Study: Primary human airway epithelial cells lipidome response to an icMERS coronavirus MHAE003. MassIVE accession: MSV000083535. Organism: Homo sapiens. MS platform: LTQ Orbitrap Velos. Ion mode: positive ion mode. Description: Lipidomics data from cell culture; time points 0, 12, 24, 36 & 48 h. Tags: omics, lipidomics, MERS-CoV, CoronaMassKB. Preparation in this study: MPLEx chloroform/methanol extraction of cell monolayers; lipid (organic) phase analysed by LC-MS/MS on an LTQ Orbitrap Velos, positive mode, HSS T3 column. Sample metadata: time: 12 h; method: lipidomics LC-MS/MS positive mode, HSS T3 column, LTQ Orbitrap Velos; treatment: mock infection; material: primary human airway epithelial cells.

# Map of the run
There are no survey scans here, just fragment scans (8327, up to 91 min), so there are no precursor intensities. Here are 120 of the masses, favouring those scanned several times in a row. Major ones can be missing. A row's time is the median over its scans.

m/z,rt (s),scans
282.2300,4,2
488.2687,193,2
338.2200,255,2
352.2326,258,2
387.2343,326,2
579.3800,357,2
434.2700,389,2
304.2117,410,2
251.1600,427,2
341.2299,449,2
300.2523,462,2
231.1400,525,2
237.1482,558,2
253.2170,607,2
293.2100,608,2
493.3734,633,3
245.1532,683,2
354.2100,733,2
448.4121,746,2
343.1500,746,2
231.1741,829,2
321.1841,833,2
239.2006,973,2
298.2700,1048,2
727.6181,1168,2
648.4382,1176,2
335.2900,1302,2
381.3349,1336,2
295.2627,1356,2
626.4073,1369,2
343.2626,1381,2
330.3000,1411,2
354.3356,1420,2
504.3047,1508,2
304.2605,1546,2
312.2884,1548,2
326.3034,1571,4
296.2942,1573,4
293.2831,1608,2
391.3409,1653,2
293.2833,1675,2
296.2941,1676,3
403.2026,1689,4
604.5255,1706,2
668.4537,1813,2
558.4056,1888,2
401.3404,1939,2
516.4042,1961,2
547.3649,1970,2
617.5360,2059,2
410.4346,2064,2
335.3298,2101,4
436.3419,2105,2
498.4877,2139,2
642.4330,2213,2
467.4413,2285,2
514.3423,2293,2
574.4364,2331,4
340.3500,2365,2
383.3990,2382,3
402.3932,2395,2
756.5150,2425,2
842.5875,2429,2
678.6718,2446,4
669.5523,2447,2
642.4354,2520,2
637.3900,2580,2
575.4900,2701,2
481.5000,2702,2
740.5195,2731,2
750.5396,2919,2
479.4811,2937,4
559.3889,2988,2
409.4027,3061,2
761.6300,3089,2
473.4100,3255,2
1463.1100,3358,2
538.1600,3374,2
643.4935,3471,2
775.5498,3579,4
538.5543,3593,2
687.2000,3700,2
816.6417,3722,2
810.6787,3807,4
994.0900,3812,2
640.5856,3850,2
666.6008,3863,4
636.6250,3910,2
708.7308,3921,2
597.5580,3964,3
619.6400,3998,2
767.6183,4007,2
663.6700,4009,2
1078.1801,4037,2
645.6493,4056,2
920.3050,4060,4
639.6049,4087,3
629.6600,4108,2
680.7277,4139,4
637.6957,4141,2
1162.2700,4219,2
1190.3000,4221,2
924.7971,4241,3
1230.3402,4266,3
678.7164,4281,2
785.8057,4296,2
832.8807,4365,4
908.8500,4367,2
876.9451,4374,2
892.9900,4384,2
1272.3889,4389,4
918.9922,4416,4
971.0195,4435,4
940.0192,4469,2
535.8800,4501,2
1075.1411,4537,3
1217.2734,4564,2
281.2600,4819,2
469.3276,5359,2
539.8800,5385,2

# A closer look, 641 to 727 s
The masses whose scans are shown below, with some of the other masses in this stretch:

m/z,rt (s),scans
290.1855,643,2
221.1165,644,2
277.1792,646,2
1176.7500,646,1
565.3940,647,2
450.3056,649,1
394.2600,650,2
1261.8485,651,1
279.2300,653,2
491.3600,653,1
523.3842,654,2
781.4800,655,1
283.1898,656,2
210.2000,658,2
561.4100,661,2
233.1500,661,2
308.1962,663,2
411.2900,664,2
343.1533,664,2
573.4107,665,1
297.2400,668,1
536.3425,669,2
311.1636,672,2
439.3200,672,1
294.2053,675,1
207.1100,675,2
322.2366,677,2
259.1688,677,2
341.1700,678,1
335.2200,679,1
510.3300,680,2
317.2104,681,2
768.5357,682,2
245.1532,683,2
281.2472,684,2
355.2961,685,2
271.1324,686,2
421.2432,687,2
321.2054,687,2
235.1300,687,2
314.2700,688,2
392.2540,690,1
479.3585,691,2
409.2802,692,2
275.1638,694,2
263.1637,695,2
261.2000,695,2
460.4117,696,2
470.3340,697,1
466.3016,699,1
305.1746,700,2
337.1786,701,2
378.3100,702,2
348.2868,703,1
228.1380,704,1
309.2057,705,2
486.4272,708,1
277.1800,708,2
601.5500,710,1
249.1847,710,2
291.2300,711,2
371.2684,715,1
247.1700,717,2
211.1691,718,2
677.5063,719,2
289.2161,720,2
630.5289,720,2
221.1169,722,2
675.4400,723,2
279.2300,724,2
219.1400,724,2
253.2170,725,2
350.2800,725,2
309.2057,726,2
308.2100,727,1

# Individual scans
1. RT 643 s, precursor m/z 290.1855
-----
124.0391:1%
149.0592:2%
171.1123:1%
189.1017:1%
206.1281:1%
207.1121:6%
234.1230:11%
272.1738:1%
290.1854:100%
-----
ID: C16H24N3O2+; most likely C16H23N3O2 as [M+H]+. No structure assigned.
Peak formulas, by exact mass:
- 124.0391: C6H6NO2+
- 149.0592: C9H9O2+
- 171.1123: C8H15N2O2+
- 189.1017: C11H13N2O+
- 206.1281: C11H16N3O+ (C5H8O lost)
- 207.1121: C11H15N2O2+ (C5H9N lost)
- 234.1230: C12H16N3O2+ (C4H8 lost)
- 272.1738: C16H22N3O+ (H2O lost)
- 290.1854: C16H24N3O2+ (precursor)

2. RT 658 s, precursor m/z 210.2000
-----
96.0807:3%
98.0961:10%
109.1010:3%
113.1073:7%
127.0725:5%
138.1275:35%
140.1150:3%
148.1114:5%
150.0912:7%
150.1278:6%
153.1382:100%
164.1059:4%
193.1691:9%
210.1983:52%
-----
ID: No confident formula. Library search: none.

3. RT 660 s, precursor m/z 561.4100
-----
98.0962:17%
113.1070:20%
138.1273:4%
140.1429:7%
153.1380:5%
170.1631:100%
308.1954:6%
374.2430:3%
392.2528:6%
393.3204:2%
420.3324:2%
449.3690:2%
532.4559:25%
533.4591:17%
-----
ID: Low-mass fragments fit 140.1429 C9H18N+, 113.1070 C6H13N2+, 98.0962 C6H12N+. No confident formula. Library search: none.

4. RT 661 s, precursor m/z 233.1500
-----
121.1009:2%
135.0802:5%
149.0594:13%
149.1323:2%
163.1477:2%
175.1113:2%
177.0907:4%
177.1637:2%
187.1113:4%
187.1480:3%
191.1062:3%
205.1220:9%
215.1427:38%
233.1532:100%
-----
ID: C15H21O2+; most likely C15H20O2 as [M+H]+. No structure assigned.
Peak formulas, by exact mass:
- 121.1009: C9H13+
- 135.0802: C9H11O+ (C6H10O lost)
- 149.0594: C9H9O2+ (C6H12 lost)
- 149.1323: C11H17+ (C4H4O2 lost)
- 163.1477: C12H19+ (C3H2O2 lost)
- 175.1113: C12H15O+ (C3H6O lost)
- 177.0907: C11H13O2+ (C4H8 lost)
- 177.1637: C13H21+ (C2O2 lost)
- 187.1113: C13H15O+ (C2H6O lost)
- 187.1480: C14H19+ (CH2O2 lost)
- 191.1062: C12H15O2+ (C3H6 lost)
- 205.1220: C13H17O2+ (C2H4 lost)
- 215.1427: C15H19O+ (H2O lost)
- 233.1532: C15H21O2+ (precursor)

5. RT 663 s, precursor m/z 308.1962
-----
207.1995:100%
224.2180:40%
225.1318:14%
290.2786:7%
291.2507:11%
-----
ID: Tentative composition C16H26N3O3+. A better scan would help confirm this.

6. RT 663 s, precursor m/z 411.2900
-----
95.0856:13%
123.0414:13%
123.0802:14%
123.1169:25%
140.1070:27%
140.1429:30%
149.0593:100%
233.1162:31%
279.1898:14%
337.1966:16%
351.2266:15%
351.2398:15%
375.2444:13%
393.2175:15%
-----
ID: Low-mass fragments fit 140.1429 C9H18N+, 140.1070 C8H14NO+, 123.1169 C9H15+, 95.0856 C7H11+. No confident formula. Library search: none.

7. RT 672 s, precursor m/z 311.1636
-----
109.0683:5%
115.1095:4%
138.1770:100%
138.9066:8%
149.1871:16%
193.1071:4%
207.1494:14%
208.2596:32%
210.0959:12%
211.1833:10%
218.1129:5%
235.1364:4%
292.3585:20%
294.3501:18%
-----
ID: The ion is C20H23O3+. A better scan would help confirm this.

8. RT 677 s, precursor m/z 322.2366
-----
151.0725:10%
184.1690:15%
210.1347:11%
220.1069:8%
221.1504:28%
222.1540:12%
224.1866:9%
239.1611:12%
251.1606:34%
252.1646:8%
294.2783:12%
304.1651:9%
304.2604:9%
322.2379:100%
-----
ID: Tentative composition C19H32NO3+. A better scan would help confirm this.

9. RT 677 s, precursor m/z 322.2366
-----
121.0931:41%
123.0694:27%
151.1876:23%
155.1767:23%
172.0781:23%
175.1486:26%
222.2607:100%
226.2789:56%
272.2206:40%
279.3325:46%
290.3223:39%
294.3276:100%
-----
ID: The ion is C19H32NO3+.

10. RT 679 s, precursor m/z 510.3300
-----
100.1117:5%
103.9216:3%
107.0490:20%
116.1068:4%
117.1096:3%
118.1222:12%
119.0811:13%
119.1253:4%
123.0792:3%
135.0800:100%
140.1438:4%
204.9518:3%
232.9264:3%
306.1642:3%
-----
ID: Low-mass fragments fit 119.0811 C4H11N2O2+, 118.1222 C6H16NO+, 100.1117 C6H14N+. No confident formula. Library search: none.

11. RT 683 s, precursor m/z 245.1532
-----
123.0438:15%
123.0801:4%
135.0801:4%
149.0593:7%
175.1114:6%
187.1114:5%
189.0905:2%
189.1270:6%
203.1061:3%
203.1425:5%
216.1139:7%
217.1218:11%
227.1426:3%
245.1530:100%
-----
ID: The ion is C16H21O2+.
Peak formulas, by exact mass:
- 123.0438: C7H7O2+
- 123.0801: C8H11O+
- 135.0801: C9H11O+
- 149.0593: C9H9O2+ (C7H12 lost)
- 175.1114: C12H15O+ (C4H6O lost)
- 187.1114: C13H15O+ (C3H6O lost)
- 189.0905: C12H13O2+ (C4H8 lost)
- 189.1270: C13H17O+ (C3H4O lost)
- 203.1061: C13H15O2+ (C3H6 lost)
- 203.1425: C14H19O+ (C2H2O lost)
- 216.1139: C14H16O2+•
- 217.1218: C14H17O2+ (C2H4 lost)
- 227.1426: C16H19O+ (H2O lost)
- 245.1530: C16H21O2+ (precursor)

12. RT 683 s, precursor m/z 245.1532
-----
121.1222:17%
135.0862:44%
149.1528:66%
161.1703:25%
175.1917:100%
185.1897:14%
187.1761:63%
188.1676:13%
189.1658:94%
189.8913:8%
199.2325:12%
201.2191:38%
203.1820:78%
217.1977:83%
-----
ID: The ion is C16H21O2+. A better scan would help confirm this. Much of the strong signal is not assigned to this ion.

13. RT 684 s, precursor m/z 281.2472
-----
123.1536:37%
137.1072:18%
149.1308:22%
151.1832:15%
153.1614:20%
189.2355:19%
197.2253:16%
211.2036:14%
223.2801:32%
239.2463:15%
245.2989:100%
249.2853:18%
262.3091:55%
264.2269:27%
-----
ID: Tentative composition C18H33O2+. Much of the strong signal is not assigned to this ion.

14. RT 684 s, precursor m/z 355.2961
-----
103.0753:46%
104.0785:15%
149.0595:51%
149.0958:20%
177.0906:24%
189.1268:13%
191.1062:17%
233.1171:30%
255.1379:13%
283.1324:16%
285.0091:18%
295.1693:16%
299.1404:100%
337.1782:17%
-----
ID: No confident formula. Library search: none.

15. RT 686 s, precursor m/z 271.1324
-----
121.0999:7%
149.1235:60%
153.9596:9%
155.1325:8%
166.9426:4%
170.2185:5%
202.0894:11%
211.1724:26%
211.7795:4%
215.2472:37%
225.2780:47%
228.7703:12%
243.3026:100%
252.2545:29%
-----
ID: The ion is C17H19O3+. A better scan would help confirm this. Much of the strong signal is not assigned to this ion.

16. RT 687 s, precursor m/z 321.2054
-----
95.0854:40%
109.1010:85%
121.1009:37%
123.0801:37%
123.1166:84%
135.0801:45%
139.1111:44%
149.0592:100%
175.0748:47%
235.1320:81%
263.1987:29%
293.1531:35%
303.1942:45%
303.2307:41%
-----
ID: Tentative composition C19H29O4+.
Peak formulas, by exact mass:
- 95.0854: C7H11+
- 109.1010: C8H13+
- 121.1009: C9H13+
- 123.0801: C8H11O+
- 123.1166: C9H15+
- 135.0801: C9H11O+
- 139.1111: C9H15O+
- 149.0592: C9H9O2+
- 175.0748: C11H11O2+
- 235.1320: C14H19O3+ (C5H10O lost)
- 263.1987: C17H27O2+ (C2H2O2 lost)
- 303.1942: C19H27O3+ (H2O lost)

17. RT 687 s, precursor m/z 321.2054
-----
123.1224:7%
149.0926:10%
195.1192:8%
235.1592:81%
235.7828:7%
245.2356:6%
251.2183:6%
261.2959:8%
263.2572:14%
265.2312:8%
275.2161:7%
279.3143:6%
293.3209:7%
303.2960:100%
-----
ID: Tentative composition C19H29O4+. A better scan would help confirm this. Much of the strong signal is not assigned to this ion.

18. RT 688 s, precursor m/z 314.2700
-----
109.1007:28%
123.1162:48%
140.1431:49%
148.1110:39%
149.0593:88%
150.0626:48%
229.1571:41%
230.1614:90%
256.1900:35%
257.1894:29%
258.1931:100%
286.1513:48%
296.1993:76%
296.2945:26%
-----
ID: Low-mass fragments fit 140.1431 C9H18N+, 123.1162 C9H15+, 109.1007 C8H13+. No confident formula. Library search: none.

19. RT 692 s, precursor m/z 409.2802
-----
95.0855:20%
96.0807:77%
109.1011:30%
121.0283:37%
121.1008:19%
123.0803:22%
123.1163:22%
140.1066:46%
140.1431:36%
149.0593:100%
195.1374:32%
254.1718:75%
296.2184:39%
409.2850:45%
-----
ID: Tentative composition C21H37N4O4+. Another ion of the same compound would help confirm this.
Peak formulas, by exact mass:
- 95.0855: C7H11+
- 96.0807: C6H10N+
- 109.1011: C8H13+
- 121.0283: C7H5O2+
- 121.1008: C9H13+
- 123.0803: C8H11O+
- 123.1163: C9H15+
- 140.1066: C8H14NO+
- 140.1431: C9H18N+
- 149.0593: C9H9O2+
- 195.1374: C12H19O2+
- 254.1718: C12H22N4O2+•
- 296.2184: C15H28N4O2+•
- 409.2850: C21H37N4O4+ (precursor)

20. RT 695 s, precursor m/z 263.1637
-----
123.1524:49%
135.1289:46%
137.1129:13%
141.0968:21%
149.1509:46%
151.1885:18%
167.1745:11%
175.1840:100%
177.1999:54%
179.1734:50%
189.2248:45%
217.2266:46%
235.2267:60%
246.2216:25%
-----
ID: The ion is C16H23O3+. A better scan would help confirm this. Much of the strong signal is not assigned to this ion.

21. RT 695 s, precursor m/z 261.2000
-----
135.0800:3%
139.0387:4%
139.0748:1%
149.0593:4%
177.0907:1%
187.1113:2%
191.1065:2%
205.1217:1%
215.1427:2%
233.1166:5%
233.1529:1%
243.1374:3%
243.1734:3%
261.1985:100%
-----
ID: No confident formula. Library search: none.

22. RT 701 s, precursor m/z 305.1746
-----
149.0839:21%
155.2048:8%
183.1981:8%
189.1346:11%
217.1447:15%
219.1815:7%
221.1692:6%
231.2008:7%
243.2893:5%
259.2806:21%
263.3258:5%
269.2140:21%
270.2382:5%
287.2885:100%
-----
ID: The ion is C18H25O4+. A better scan would help confirm this. Much of the strong signal is not assigned to this ion.

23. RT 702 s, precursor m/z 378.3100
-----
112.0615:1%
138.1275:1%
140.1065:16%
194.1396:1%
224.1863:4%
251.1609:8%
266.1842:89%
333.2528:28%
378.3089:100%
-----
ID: Losses from the precursor: C2H7N to 333.2528. Tentative formulas, best first: C22H40N3O2+ 0.64. If right, neutral C22H39N3O2, [M+H]+. Assuming C22H40N3O2+: fragment formulas: 333.2528 C20H33N2O2+, 266.1842 C14H24N3O2+, 140.1065 C8H14NO+. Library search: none.

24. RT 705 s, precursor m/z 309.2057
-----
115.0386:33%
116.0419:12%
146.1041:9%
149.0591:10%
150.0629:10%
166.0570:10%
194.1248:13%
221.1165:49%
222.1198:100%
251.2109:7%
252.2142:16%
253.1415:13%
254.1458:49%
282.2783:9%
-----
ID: The ion is C18H29O4+. A better scan would help confirm this. Much of the strong signal is not assigned to this ion.

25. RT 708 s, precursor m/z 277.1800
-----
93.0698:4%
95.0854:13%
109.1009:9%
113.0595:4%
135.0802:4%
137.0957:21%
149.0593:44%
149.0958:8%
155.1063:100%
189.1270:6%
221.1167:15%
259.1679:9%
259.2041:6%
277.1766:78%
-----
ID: Losses from the precursor: C4H8 to 221.1167. Tentative formulas, best first: C17H25O3+ 0.87. Assuming C17H25O3+: fragments: 259.1679 C17H23O2+, 221.1167 C13H17O3+, 189.1270 C13H17O+, 155.1063 C9H15O2+, 149.0958 C10H13O+, 149.0593 C9H9O2+, 137.0957 C9H13O+, 109.1009 C8H13+, 95.0854 C7H11+. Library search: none.

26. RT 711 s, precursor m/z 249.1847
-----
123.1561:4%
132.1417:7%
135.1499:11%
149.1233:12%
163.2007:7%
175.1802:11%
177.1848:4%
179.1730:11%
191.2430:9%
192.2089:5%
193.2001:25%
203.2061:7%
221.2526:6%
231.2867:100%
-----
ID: The ion is C16H25O2+. A better scan would help confirm this. Much of the strong signal is not assigned to this ion.

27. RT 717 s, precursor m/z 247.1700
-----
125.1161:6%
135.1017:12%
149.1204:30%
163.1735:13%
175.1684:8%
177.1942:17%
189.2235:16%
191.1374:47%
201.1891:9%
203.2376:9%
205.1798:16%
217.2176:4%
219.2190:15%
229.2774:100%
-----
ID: The ion is C16H23O2+. A better scan would help confirm this. Much of the strong signal is not assigned to this ion.

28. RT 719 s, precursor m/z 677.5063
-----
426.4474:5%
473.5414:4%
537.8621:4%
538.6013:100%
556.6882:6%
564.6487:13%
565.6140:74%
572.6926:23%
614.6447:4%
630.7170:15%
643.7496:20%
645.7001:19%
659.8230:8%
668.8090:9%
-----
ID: Reads as inorganic or metal-containing ion.

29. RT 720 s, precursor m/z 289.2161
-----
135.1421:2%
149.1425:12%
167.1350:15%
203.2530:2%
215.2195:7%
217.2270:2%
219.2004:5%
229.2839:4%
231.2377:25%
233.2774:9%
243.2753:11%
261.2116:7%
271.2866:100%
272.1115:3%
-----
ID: The ion is C19H29O2+. A better scan would help confirm this. Much of the strong signal is not assigned to this ion.

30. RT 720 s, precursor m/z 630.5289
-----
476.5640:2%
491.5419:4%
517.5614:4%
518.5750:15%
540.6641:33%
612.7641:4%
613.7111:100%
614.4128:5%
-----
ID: Reads as inorganic or metal-containing ion. A better scan would help confirm this.

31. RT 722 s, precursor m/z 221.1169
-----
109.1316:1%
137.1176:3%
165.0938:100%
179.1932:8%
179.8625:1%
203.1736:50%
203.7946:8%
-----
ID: Tentative composition C13H17O3+. A better scan would help confirm this. Much of the strong signal is not assigned to this ion.

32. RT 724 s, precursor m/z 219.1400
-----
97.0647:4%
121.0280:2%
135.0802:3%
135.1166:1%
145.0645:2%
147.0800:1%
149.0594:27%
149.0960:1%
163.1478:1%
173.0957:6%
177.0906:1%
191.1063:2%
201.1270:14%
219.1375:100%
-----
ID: C14H19O2+; most likely C14H18O2 as [M+H]+. No structure assigned.
Peak formulas, by exact mass:
- 97.0647: C6H9O+
- 121.0280: C7H5O2+ (C7H14 lost)
- 135.0802: C9H11O+ (C5H8O lost)
- 145.0645: C10H9O+ (C4H10O lost)
- 147.0800: C10H11O+ (C4H8O lost)
- 149.0594: C9H9O2+ (C5H10 lost)
- 173.0957: C12H13O+ (C2H6O lost)
- 177.0906: C11H13O2+ (C3H6 lost)
- 191.1063: C12H15O2+ (C2H4 lost)
- 201.1270: C14H17O+ (H2O lost)
- 219.1375: C14H19O2+ (precursor)

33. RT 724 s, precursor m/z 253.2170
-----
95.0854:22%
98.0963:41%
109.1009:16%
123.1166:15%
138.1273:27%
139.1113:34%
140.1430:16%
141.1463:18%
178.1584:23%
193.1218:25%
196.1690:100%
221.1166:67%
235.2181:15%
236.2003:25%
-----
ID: Low-mass fragments fit 123.1166 C9H15+, 109.1009 C8H13+, 95.0854 C7H11+. No confident formula. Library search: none.

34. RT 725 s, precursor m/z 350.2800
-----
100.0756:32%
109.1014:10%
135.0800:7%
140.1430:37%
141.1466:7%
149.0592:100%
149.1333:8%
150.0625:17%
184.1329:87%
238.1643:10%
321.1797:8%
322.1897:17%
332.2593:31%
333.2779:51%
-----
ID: Low-mass fragments fit 140.1430 C9H18N+, 109.1014 C8H13+. No confident formula. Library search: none.

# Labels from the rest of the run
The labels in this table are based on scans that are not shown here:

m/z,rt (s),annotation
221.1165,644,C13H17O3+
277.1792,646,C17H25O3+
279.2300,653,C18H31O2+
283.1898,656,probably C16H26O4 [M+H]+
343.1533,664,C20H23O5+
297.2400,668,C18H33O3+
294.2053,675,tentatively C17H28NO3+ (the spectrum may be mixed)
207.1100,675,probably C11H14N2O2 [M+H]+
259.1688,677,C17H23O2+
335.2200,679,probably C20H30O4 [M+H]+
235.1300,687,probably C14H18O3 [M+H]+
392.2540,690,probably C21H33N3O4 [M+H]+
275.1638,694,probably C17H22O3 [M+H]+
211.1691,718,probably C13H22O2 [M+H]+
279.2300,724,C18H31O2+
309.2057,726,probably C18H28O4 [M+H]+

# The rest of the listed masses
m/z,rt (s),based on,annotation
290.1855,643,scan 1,probably C16H23N3O2 [M+H]+
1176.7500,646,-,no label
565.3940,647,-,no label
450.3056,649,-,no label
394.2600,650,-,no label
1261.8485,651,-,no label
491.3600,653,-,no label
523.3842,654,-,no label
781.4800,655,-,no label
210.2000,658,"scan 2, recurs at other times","no label (perhaps background, or a peak's tail)"
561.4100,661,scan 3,no label
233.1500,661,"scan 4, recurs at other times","probably C15H20O2 [M+H]+ (perhaps background, or a peak's tail)"
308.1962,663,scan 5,tentatively C16H26N3O3+
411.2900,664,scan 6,no label
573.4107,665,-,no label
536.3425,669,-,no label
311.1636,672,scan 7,probably C20H23O3+
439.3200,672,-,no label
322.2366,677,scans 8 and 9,tentatively C19H32NO3+
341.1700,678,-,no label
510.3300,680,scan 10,no label
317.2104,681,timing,probably [M+H-H2O]+ of the molecule that gives 335.2200 (C20H30O4)
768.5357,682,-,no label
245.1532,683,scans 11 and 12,C16H21O2+
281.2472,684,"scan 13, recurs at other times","tentatively C18H33O2+ (the spectrum may be mixed) (perhaps background, or a peak's tail)"
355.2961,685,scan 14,no label
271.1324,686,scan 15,probably C17H19O3+ (the spectrum may be mixed)
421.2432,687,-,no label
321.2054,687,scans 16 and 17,tentatively C19H29O4+
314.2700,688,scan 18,no label
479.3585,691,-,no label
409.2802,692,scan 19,tentatively C21H37N4O4+
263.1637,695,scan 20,probably C16H23O3+ (the spectrum may be mixed)
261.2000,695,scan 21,no label
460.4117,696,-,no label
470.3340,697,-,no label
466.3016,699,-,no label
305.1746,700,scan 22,probably C18H25O4+ (the spectrum may be mixed)
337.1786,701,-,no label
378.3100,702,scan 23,no label
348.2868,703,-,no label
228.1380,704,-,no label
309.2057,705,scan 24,probably C18H29O4+ (the spectrum may be mixed)
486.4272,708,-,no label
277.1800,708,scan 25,no label
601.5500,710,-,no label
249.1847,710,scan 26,probably C16H25O2+ (the spectrum may be mixed)
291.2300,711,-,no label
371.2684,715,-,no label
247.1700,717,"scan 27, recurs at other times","probably C16H23O2+ (the spectrum may be mixed) (perhaps background, or a peak's tail)"
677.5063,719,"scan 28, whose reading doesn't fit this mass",no label
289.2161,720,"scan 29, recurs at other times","probably C19H29O2+ (the spectrum may be mixed) (perhaps background, or a peak's tail)"
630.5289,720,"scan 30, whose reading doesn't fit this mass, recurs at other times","no label (perhaps background, or a peak's tail)"
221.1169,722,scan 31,tentatively C13H17O3+ (the spectrum may be mixed)
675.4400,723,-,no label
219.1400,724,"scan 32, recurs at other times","probably C14H18O2 [M+H]+ (perhaps background, or a peak's tail)"
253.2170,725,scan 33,no label
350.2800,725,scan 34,no label
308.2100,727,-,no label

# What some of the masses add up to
- At 679 s, 2 masses probably come from one molecule, C20H30O4: 335.2200 [M+H]+ and 317.2104 [M+H-H2O]+.